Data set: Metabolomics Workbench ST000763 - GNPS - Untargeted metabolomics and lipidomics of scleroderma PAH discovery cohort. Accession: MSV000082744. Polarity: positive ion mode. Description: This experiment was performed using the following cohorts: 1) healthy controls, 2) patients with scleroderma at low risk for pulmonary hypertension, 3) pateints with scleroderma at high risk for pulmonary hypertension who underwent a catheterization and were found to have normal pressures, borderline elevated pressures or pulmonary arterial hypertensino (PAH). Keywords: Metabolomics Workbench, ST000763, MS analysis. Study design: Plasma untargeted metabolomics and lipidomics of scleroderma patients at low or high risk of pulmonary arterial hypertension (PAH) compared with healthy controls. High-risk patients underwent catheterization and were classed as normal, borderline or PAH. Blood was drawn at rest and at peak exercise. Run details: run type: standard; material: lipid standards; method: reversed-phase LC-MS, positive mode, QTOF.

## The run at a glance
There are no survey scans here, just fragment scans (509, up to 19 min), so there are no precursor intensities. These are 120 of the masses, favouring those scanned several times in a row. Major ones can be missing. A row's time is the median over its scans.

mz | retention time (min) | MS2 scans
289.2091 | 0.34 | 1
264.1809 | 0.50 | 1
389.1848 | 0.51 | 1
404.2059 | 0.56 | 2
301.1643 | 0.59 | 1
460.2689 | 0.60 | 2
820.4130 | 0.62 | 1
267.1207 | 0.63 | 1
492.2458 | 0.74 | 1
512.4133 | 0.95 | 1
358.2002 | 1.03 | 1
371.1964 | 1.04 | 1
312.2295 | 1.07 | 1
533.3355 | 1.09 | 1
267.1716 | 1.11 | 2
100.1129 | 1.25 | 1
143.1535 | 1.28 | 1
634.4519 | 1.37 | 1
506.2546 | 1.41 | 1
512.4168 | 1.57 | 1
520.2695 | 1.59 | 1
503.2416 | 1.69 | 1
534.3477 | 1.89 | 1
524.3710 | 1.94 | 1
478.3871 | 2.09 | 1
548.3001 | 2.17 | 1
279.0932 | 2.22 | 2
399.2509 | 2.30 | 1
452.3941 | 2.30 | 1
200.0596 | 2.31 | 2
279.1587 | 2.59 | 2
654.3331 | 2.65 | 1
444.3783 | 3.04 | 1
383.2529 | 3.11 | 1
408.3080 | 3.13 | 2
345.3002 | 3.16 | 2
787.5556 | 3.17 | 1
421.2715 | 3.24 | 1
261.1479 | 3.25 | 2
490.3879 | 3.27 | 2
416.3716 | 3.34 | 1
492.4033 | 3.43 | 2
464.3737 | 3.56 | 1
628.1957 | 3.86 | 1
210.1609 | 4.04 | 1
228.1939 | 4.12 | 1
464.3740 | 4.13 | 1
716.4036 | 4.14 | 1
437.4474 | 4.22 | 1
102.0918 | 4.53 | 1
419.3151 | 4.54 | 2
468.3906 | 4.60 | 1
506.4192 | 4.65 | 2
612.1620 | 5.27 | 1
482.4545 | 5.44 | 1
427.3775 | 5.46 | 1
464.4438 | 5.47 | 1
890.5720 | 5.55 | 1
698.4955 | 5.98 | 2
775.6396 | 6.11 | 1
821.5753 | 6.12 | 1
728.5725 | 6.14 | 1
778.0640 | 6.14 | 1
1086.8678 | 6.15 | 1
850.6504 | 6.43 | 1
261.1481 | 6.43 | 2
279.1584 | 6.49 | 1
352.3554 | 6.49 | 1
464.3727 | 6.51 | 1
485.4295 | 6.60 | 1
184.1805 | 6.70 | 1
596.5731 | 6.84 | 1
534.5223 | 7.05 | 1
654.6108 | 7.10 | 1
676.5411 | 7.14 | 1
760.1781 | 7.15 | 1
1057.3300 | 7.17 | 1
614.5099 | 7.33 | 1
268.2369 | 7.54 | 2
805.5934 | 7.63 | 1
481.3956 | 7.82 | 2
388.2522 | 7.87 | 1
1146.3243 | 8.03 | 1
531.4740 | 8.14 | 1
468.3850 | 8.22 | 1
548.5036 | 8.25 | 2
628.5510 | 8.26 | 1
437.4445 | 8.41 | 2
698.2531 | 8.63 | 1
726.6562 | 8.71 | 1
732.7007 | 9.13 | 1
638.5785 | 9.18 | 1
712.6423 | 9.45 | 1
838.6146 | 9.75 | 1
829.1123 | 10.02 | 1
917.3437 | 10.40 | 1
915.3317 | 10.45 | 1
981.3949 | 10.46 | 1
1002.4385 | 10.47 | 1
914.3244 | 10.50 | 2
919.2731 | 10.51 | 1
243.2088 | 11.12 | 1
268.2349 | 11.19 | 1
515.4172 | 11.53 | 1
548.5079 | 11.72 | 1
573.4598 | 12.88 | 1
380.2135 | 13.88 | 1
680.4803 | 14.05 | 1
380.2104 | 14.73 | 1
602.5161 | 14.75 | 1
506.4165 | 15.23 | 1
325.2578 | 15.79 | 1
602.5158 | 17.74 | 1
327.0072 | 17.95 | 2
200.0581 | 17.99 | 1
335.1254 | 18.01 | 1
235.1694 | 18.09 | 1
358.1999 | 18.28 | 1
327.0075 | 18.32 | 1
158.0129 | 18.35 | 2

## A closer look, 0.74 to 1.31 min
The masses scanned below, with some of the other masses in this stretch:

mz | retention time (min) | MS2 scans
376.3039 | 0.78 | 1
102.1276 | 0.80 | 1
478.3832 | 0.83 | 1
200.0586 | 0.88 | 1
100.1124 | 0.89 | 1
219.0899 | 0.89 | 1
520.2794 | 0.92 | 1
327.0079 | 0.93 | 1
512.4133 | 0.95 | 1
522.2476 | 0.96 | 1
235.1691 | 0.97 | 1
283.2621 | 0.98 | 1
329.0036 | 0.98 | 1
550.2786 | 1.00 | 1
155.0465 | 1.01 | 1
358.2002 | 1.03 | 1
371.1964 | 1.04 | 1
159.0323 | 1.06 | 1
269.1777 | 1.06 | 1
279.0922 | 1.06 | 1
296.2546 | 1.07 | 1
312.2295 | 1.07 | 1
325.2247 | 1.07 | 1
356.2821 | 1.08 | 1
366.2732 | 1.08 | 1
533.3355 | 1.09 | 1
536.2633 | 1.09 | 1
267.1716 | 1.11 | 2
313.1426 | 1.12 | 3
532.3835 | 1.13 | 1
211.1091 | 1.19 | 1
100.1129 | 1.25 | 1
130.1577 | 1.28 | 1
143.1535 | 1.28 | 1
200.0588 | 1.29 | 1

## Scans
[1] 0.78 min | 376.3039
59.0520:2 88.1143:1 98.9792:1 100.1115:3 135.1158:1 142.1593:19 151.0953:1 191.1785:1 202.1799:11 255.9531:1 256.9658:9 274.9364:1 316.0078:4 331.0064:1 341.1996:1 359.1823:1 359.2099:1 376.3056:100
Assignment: Small ions: 142.1593 C9H20N+, 100.1115 C6H14N+.

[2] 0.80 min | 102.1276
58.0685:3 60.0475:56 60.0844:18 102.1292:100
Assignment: Tentative composition C6H16N+.

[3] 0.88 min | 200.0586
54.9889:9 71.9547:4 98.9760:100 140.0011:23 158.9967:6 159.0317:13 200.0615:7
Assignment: Likely calcium adduct ion: CaC7H14NO3+.

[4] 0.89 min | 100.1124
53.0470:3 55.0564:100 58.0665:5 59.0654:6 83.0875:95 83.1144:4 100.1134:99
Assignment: The ion is C6H14N+.

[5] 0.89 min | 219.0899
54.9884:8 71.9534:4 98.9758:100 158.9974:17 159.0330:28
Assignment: Reads as metal adduct ion.

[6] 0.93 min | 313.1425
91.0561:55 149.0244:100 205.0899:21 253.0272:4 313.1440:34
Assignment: Likely Benzyl butyl phthalate, CCCCOC(=O)c1ccccc1C(=O)OCc1ccccc1 or a close isomer (C19H20O4, [M+H]+). Likely class: Benzene and substituted derivatives. A better scan would help confirm this.
Peak assignments:
- 149.0244 = C8H5O3+
- 313.1440 = C19H21O4+ precursor

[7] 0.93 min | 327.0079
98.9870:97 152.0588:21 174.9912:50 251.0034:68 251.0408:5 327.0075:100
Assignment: Tentative composition C9H19Cl3O4P+. A better scan would help confirm this.

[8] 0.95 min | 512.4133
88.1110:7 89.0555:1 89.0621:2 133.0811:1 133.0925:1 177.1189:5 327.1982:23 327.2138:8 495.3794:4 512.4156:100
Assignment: Tentative composition C26H58NO8+. A better scan would help confirm this.

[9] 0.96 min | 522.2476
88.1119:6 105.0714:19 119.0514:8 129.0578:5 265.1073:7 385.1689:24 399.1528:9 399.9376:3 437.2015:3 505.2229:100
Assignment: Mass differences fit NH3 to 505.2229. Small ions: 88.1119 C5H14N+.

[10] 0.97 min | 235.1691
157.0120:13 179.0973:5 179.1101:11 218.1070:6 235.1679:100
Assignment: The ion is C15H23O2+. A better scan would help confirm this.

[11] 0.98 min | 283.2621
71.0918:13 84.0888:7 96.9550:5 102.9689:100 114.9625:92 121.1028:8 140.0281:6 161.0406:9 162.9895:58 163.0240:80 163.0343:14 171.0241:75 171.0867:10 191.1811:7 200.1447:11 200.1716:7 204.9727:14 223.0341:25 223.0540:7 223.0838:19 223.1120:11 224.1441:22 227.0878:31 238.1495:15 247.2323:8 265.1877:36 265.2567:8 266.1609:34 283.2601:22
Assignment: Tentative composition C18H35O2+. Some main peaks are unassigned, so the spectrum may be mixed.

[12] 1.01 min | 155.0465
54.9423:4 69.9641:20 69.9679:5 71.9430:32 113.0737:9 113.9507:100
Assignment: Reads as inorganic or metal-containing ion.

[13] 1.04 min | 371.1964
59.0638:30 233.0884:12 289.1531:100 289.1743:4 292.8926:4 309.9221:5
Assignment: Tentative composition C21H27N2O4+. A better scan would help confirm this.
Peak assignments:
- 289.1531 = C16H21N2O3+ loss of C5H6O

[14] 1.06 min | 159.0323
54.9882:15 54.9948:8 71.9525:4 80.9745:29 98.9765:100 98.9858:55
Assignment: Reads as inorganic or metal-containing ion.

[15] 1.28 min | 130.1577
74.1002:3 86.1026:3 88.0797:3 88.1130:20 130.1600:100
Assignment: Tentative composition C8H20N+.
Peak assignments:
- 88.1130 = C5H14N+ loss of C3H6
- 130.1600 = C8H20N+ precursor

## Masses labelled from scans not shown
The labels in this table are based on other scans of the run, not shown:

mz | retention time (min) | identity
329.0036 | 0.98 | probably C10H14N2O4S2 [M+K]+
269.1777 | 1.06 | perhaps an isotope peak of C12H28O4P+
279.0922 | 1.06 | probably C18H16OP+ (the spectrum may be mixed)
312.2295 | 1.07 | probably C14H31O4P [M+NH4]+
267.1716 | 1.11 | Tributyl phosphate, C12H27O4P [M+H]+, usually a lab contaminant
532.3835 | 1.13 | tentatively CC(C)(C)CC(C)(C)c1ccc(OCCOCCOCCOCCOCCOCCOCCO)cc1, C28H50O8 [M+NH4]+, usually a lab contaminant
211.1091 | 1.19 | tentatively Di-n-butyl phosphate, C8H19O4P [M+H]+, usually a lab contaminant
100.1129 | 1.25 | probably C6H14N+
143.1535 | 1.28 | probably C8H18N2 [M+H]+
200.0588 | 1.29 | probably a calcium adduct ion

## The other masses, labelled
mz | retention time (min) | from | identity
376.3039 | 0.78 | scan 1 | no label
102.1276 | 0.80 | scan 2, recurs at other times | tentatively C6H16N+ (perhaps background, or a peak's tail)
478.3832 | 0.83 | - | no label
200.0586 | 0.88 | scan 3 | probably a calcium adduct ion
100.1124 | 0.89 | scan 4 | probably C6H14N+
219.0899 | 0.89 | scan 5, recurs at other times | probably a metal adduct ion (perhaps background, or a peak's tail)
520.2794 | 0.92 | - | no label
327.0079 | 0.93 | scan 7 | tentatively C9H19Cl3O4P+
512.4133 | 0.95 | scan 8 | tentatively C26H58NO8+
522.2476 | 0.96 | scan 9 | no label
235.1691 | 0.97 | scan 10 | probably C15H23O2+
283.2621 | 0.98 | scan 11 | tentatively C18H35O2+ (the spectrum may be mixed)
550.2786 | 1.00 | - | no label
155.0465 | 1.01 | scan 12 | probably an inorganic or metal-containing ion
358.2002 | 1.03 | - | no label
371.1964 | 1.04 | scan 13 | tentatively C21H27N2O4+
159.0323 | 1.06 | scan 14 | probably an inorganic or metal-containing ion
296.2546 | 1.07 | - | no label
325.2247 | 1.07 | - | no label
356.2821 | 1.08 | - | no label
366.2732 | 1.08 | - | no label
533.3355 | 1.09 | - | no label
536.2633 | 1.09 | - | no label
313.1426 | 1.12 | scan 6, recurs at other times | likely Benzyl butyl phthalate or an isomer, C19H20O4 [M+H]+, usually a lab contaminant (perhaps background, or a peak's tail)
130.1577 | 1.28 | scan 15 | tentatively C8H20N+